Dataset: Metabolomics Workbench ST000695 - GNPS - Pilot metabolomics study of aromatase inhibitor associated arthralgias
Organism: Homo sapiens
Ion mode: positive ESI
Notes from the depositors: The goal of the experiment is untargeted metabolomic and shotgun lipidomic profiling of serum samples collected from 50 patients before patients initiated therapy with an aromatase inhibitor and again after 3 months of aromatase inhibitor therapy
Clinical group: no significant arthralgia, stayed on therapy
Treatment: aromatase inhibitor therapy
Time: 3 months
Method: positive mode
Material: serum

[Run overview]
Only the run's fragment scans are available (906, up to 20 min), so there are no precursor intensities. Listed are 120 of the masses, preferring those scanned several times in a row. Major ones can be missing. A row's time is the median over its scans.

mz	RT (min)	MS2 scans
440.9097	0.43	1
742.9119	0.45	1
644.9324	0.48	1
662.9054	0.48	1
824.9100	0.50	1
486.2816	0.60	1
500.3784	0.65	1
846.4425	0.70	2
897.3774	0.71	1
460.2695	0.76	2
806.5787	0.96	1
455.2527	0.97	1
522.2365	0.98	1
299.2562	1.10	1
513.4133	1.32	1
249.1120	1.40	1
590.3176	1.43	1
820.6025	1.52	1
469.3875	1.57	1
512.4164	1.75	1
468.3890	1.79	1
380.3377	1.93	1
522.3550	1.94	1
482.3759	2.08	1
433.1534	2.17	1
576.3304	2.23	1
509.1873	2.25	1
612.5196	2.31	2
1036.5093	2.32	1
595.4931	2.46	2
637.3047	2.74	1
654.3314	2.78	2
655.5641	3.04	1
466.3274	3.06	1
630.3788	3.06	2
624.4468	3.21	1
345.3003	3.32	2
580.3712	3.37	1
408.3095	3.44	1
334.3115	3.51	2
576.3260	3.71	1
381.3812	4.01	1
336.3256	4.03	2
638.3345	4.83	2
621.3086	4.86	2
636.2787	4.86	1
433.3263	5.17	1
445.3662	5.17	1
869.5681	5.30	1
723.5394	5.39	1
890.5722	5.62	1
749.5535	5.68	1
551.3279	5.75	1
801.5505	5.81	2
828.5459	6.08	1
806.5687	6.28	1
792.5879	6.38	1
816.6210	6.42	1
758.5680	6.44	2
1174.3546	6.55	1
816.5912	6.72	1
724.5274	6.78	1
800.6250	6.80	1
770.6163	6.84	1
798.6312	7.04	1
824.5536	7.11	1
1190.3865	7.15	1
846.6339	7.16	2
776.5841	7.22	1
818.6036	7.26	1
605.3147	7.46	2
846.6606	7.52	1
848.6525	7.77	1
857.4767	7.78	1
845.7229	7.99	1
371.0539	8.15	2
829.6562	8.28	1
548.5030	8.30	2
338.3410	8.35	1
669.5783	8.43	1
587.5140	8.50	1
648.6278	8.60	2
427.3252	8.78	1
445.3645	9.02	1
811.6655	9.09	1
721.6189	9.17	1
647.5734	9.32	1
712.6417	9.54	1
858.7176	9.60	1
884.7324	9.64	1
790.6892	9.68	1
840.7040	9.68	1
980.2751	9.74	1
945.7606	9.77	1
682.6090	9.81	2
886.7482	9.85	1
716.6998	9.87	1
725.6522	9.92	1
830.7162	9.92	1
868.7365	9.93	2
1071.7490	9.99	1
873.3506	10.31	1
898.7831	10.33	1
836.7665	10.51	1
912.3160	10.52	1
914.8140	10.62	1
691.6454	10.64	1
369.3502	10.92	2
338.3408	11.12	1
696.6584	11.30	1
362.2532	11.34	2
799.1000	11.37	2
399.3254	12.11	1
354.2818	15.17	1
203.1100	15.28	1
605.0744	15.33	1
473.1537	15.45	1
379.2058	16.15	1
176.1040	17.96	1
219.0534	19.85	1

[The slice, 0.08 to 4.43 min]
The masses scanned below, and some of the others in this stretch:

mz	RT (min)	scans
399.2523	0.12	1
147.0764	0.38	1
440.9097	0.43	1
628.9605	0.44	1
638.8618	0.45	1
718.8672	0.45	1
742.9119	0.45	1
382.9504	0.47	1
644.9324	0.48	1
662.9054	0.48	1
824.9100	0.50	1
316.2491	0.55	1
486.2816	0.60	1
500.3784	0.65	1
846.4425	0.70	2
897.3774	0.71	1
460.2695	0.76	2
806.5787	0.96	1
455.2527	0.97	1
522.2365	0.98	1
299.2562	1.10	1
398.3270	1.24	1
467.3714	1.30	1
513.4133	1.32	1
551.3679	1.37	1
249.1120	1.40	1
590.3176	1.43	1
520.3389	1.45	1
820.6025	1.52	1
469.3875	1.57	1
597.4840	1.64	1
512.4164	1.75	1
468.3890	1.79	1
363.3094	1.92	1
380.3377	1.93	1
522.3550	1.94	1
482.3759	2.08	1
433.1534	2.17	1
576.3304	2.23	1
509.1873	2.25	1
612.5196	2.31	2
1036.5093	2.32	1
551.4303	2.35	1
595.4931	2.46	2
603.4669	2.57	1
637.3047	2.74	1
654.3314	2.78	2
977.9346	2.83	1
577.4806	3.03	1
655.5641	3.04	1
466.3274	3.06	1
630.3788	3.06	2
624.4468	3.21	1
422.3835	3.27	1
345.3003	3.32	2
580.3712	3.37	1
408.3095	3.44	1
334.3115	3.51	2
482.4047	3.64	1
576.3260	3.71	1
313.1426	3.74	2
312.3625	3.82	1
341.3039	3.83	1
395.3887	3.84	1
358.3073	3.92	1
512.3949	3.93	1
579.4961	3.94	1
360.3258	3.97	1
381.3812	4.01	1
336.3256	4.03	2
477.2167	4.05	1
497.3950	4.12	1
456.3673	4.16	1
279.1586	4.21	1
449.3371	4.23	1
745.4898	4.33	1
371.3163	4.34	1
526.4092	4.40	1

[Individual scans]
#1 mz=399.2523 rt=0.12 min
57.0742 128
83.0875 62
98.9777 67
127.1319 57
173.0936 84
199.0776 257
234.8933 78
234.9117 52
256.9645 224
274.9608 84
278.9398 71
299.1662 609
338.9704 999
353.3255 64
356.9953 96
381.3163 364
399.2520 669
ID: Best ion formula, uncertain: C18H40O7P+. Some main peaks are unassigned, so the spectrum may be mixed.

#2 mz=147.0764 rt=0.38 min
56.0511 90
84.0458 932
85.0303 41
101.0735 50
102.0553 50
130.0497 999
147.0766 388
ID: Level 2: Glutamine | C5H10N2O3 | [M+H]+ | N=C(O)CCC(N)C(=O)O Isomers are not excluded.
Fragment ions:
- 56.0511 C3H6N+ (C2H5NO3 lost)
- 84.0458 C4H6NO+ (CH5NO2 lost)
- 102.0553 C4H8NO2+ (CH3NO lost)
- 130.0497 C5H8NO3+ (NH3 lost)
- 147.0766 precursor

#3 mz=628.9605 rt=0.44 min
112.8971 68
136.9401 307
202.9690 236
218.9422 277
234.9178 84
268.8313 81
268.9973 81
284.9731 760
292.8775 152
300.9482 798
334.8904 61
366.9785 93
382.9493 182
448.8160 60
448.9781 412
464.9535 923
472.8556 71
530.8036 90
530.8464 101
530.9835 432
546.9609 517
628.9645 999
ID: Reads as inorganic or metal-containing ion. Estimated probability 0.80.

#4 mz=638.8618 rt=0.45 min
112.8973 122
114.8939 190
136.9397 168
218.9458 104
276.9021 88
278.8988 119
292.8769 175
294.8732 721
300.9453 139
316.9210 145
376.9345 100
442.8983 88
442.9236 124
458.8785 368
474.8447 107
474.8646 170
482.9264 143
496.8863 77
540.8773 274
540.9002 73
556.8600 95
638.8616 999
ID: Reads as inorganic or metal-containing ion. Estimated probability 0.80.

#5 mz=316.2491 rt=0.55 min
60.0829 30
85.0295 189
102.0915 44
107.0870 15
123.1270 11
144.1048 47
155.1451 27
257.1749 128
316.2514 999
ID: [M+H]+ of CAR 10:0, C17H33NO4; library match, given at the level the spectrum supports. The spectrum gives chain length, not branching or attachment site.
Fragment ions:
- 85.0295 C4H5O2+
- 257.1749 C14H25O4+ (C3H9N lost)
- 316.2514 precursor

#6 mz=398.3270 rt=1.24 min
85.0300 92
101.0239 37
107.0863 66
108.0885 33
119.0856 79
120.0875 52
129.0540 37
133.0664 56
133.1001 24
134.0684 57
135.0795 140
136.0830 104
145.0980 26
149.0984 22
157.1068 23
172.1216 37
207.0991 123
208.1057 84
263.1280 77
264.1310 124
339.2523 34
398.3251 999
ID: Lipid: CAR 16:1 (C23H43NO4, [M+H]+).
Fragment ions:
- 85.0300 C4H5O2+
- 101.0239 C4H5O3+
- 107.0863 C8H11+
- 119.0856 C9H11+
- 129.0540 C6H9O3+
- 133.0664 C9H9O+
- 133.1001 C10H13+
- 135.0795 C9H11O+
- 339.2523 C20H35O4+ (C3H9N lost)
- 398.3251 precursor

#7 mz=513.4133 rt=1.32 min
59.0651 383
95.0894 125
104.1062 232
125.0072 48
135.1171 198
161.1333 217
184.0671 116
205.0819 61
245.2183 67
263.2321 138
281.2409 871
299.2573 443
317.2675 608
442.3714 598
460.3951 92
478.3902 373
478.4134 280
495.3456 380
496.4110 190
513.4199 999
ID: Best ion formula, uncertain: C30H57O6+. Another ion of the same compound would help confirm this.

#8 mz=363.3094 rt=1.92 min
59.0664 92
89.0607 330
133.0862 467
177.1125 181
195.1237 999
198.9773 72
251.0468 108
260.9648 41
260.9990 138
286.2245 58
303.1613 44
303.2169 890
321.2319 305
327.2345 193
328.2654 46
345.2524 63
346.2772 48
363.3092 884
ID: C20H43O5+; most likely C20H42O5 as [M+H]+. No structure assigned. Estimated probability 0.92. Likely class: Organooxygen compounds.
Possible structures for C20H42O5 [M+H]+ (probability):
- 3,6,9,12-Tetraoxatetracosan-1-ol, CCCCCCCCCCCCOCCOCCOCCOCCO (0.49)
- none of these (0.51)
Fragment ions:
- 195.1237 C8H19O5+
- 363.3092 precursor

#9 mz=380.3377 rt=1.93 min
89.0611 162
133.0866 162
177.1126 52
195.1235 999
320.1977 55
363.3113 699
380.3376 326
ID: Elutes with scan 8, and the two masses fit one molecule, C20H42O5, as [M+H]+ there and [M+NH4]+ here. Likely 3,6,9,12-Tetraoxatetracosan-1-ol, CCCCCCCCCCCCOCCOCCOCCOCCO or a close isomer (C20H42O5, [M+NH4]+). Estimated probability 0.79.
Fragment ions:
- 195.1235 C8H19O5+
- 363.3113 C20H43O5+ (NH3 lost)
- 380.3376 precursor

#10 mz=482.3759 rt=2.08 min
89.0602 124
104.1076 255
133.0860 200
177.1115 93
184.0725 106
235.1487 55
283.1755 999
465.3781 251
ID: Low-mass fragments fit 104.1076 C5H14NO+, 89.0602 C4H9O2+.

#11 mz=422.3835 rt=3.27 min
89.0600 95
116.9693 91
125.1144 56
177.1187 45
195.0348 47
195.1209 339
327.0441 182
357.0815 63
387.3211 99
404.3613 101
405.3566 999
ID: Best ion formula, uncertain: C23H52NO5+. This spectrum alone may not be enough to confirm it. Estimated probability 0.58.
Possible structures for C23H48O5 [M+NH4]+ (probability):
- 2-[2-[2-(2-pentadecoxyethoxy)ethoxy]ethoxy]ethanol, CCCCCCCCCCCCCCCOCCOCCOCCOCCO (0.26)
- none of these (0.74)
Fragment ions:
- 405.3566 C23H49O5+ (NH3 lost)

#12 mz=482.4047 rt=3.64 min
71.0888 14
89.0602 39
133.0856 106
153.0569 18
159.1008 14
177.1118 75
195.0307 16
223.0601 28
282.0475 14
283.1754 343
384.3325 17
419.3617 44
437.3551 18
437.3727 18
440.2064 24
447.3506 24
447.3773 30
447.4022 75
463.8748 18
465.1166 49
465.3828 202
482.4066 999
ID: C25H56NO7+; most likely C25H52O7 as [M+NH4]+. No structure assigned. Estimated probability 0.88.
Possible structures for C25H52O7 [M+NH4]+ (probability):
- CCCCCCCCCCCCCOCCOCCOCCOCCOCCOCCO (0.19)
- CCCCCCCCCCCC(C)OCCOCCOCCOCCOCCOCCO (in silico) (0.10)
- none of these (0.71)
Fragment ions:
- 159.1008 C8H15O3+
- 283.1754 C12H27O7+
- 465.3828 C25H53O7+ (NH3 lost)
- 482.4066 precursor

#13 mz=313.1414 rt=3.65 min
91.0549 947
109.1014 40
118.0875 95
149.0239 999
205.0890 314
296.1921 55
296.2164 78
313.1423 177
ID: Low-mass fragments fit 118.0875 C5H12NO2+, 91.0549 C7H7+.

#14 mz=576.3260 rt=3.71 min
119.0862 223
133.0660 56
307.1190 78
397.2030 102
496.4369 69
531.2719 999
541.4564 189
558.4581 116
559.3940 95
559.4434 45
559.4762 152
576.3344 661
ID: Mass differences fit C2H7N to 531.2719. Low-mass fragments fit 119.0862 C9H11+.

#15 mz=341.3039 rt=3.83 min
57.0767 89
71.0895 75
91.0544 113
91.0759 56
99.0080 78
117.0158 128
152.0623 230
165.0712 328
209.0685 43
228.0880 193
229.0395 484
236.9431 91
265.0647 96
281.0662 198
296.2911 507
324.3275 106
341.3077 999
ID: Best ion formula, uncertain: C21H41O3+. Another ion of the same compound would help confirm this.

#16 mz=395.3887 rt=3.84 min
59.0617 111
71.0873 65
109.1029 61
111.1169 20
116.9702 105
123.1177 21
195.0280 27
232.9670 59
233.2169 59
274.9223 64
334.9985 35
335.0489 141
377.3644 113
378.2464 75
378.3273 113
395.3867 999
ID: Low-mass fragments fit 123.1177 C9H15+, 111.1169 C8H15+, 109.1029 C8H13+, 59.0617 C2H7N2+.

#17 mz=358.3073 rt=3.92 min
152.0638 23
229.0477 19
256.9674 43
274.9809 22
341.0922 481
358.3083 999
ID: Composition C22H41NNaO+; not identified further. Another ion of the same compound would help confirm this.

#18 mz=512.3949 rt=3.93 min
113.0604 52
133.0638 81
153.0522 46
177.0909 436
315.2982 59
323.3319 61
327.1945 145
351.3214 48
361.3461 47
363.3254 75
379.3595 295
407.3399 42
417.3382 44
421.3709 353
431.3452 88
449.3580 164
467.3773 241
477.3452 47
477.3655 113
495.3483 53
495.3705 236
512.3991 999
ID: C29H54NO6+; most likely C29H50O6 as [M+NH4]+. No structure assigned. Estimated probability 0.84.
Fragment ions:
- 113.0604 C6H9O2+
- 133.0638 C9H9O+
- 177.0909 C11H13O2+
- 323.3319 C22H43O+
- 361.3461 C25H45O+
- 363.3254 C24H43O2+
- 379.3595 C25H47O2+
- 417.3382 C27H45O3+
- 421.3709 C27H49O3+ (C2H5NO3 lost)
- 467.3773 C28H51O5+ (CH3NO lost)
- 495.3705 C29H51O6+ (NH3 lost)
- 512.3991 precursor

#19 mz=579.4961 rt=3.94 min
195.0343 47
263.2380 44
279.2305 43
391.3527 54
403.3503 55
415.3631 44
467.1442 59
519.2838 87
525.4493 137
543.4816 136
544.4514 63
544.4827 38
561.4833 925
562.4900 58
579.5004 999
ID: C36H67O5+; most likely C36H66O5 as [M+H]+. No structure assigned.

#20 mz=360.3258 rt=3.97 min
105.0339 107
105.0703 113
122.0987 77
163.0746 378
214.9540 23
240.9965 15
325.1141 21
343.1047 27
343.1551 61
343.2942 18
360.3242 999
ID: Composition C24H42NO+; not identified further.

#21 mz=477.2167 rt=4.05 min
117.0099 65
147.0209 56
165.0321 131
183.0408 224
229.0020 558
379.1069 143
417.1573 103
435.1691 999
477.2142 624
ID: Best ion formula, uncertain: C22H39O7P2+. Estimated probability 0.74. Likely class: Benzene and substituted derivatives.
Fragment ions:
- 147.0209 C5H8O3P+
- 165.0321 C5H10O4P+
- 229.0020 C5H11O6P2+
- 379.1069 C15H25O7P2+ (C7H14 lost)
- 417.1573 C19H31O6P2+ (C3H8O lost)
- 435.1691 C19H33O7P2+ (C3H6 lost)
- 477.2142 precursor

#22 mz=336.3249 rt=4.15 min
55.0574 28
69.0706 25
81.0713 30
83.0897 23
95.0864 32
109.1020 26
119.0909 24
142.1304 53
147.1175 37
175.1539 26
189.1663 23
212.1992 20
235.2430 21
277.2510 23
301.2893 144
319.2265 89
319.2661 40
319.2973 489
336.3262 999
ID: Best ion formula, uncertain: C22H42NO+. Estimated probability 0.74.
Fragment ions:
- 69.0706 C5H9+
- 81.0713 C6H9+
- 95.0864 C7H11+
- 109.1020 C8H13+
- 147.1175 C11H15+
- 235.2430 C17H31+
- 277.2510 C19H33O+ (C3H9N lost)
- 301.2893 C22H37+ (H2O + NH3 lost)
- 319.2973 C22H39O+ (NH3 lost)
- 336.3262 precursor

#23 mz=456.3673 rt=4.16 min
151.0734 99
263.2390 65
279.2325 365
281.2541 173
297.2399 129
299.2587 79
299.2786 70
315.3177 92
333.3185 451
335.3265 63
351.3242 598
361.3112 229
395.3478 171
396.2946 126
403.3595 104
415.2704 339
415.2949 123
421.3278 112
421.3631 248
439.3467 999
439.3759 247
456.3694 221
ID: C26H50NO5+; most likely C26H46O5 as [M+NH4]+. No structure assigned. This scan alone may not settle the call. Estimated probability 0.84.
Possible structures for C26H46O5 [M+NH4]+ (probability):
- CCCCCCCCCCCCCCCCCC=C1CC(CO)(COC(C)=O)OC1=O (0.21)
- none of these (0.79)
Fragment ions:
- 263.2390 C18H31O+
- 279.2325 C18H31O2+
- 299.2587 C18H35O3+
- 333.3185 C23H41O+
- 351.3242 C23H43O2+
- 361.3112 C24H41O2+
- 439.3467 C26H47O5+ (NH3 lost)
- 456.3694 precursor

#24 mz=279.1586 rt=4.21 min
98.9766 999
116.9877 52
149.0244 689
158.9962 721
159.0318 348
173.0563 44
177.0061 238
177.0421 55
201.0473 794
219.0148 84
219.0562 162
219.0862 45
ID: Best ion formula, uncertain: C16H23O4+. May be an in-source fragment. Some main peaks are unassigned, so the spectrum may be mixed.

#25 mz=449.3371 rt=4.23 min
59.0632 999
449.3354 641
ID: Best ion formula, uncertain: C26H45N2O4+. Another ion of the same compound would help confirm this. Some main peaks are unassigned, so the spectrum may be mixed.

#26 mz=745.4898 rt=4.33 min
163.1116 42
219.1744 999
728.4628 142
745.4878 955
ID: [M+NH4]+ of C44H61N3O6; best candidate, uncertain: CC(C)(C)c1cc(Cn2c(=O)n(Cc3cc(C(C)(C)C)c(O)c(C(C)(C)C)c3)c(=O)n(Cc3cc(C(C)(C)C)c(O)c(C(C)(C)C)c3)c2=O)ccc1O. Estimated probability 0.67.
Possible structures for C44H61N3O6 [M+NH4]+ (probability):
- CC(C)(C)c1cc(Cn2c(=O)n(Cc3cc(C(C)(C)C)c(O)c(C(C)(C)C)c3)c(=O)n(Cc3cc(C(C)(C)C)c(O)c(C(C)(C)C)c3)c2=O)ccc1O (0.67)
- none of these (0.33)
Fragment ions:
- 163.1116 C11H15O+
- 219.1744 C15H23O+
- 728.4628 C44H62N3O6+ (NH3 lost)
- 745.4878 precursor

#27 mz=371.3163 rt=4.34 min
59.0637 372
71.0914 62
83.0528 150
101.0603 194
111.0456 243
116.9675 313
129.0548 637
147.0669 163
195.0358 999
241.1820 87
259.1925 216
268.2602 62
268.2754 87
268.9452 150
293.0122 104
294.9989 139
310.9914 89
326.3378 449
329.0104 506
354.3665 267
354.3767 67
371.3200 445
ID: Best ion formula, uncertain: C22H43O4+. This scan alone may not settle the call.

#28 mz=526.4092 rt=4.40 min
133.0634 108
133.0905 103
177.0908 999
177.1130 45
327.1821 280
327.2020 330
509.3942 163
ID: Ranked ion formulas (unconfirmed): C30H56NO6+ 0.63. Under C30H56NO6+: fragments: 327.1821 C17H27O6+, 177.0908 C11H13O2+.

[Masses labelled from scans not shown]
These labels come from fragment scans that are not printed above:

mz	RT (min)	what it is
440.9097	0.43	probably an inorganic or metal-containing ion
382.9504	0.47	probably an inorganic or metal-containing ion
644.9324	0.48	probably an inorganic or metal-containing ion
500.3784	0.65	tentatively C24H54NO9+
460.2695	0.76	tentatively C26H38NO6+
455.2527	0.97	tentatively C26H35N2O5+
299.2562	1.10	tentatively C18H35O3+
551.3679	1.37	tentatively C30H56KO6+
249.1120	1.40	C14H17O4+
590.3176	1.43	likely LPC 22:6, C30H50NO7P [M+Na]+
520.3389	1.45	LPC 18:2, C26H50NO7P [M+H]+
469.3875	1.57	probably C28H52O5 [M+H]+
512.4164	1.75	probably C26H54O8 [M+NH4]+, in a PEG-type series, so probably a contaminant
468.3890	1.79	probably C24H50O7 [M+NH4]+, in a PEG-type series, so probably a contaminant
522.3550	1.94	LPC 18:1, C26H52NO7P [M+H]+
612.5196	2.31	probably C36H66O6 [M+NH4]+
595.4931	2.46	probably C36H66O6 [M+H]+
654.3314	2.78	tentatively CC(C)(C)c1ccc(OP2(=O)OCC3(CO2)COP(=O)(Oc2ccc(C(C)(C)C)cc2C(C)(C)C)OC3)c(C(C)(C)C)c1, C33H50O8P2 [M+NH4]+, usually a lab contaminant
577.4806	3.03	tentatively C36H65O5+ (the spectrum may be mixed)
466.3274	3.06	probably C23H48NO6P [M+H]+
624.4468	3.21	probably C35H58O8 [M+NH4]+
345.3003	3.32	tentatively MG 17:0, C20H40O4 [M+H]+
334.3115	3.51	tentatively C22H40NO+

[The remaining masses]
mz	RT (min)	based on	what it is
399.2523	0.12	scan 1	tentatively C18H40O7P+ (the spectrum may be mixed)
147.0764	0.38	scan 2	putatively Glutamine, C5H10N2O3 [M+H]+
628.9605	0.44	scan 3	probably an inorganic or metal-containing ion
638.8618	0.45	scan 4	probably an inorganic or metal-containing ion
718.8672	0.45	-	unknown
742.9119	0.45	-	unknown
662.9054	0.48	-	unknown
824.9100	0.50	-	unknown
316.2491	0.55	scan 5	putatively CAR 10:0, C17H33NO4 [M+H]+
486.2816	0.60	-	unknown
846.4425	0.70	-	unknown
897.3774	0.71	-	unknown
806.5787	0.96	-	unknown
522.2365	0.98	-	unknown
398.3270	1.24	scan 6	CAR 16:1, C23H43NO4 [M+H]+
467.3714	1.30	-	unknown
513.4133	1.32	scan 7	tentatively C30H57O6+
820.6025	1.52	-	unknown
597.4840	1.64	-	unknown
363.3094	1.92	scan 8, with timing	probably [M+H]+ of the molecule that gives 380.3377 (likely 3,6,9,12-Tetraoxatetracosan-1-ol or an isomer), usually a lab contaminant
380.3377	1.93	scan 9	likely 3,6,9,12-Tetraoxatetracosan-1-ol or an isomer, C20H42O5 [M+NH4]+, usually a lab contaminant
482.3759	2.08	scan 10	unknown
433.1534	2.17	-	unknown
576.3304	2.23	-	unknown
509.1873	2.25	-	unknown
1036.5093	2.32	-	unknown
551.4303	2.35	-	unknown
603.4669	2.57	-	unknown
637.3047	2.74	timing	probably [M+H]+ of the molecule that gives 654.3314 (C33H50O8P2), usually a lab contaminant
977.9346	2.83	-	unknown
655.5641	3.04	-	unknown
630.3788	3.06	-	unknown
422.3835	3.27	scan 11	tentatively C23H52NO5+
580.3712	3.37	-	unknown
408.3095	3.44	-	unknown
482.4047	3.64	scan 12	probably C25H52O7 [M+NH4]+
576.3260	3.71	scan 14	unknown
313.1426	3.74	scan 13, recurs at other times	unknown (perhaps background, or a peak's tail)
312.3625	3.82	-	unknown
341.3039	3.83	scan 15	tentatively C21H41O3+
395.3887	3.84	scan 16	unknown
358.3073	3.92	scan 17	probably C22H41NNaO+
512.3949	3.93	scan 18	probably C29H50O6 [M+NH4]+
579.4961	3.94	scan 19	probably C36H66O5 [M+H]+
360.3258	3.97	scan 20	probably C24H42NO+
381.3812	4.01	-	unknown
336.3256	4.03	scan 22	tentatively C22H42NO+
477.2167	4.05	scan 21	tentatively C22H39O7P2+
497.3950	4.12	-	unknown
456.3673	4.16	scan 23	probably C26H46O5 [M+NH4]+
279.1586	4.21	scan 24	tentatively C16H23O4+ (the spectrum may be mixed)
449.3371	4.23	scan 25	tentatively C26H45N2O4+ (the spectrum may be mixed)
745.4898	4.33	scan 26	tentatively CC(C)(C)c1cc(Cn2c(=O)n(Cc3cc(C(C)(C)C)c(O)c(C(C)(C)C)c3)c(=O)n(Cc3cc(C(C)(C)C)c(O)c(C(C)(C)C)c3)c2=O)ccc1O, C44H61N3O6 [M+NH4]+, usually a lab contaminant
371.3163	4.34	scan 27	tentatively C22H43O4+
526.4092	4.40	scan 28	unknown

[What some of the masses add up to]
- At 1.93 min, 2 masses probably come from one molecule, likely 3,6,9,12-Tetraoxatetracosan-1-ol or an isomer (C20H42O5), usually a lab contaminant: 380.3377 [M+NH4]+ and 363.3094 [M+H]+.
- At 2.78 min, 2 masses probably come from one molecule, tentatively CC(C)(C)c1ccc(OP2(=O)OCC3(CO2)COP(=O)(Oc2ccc(C(C)(C)C)cc2C(C)(C)C)OC3)c(C(C)(C)C)c1 (C33H50O8P2), usually a lab contaminant: 654.3314 [M+NH4]+ and 637.3047 [M+H]+.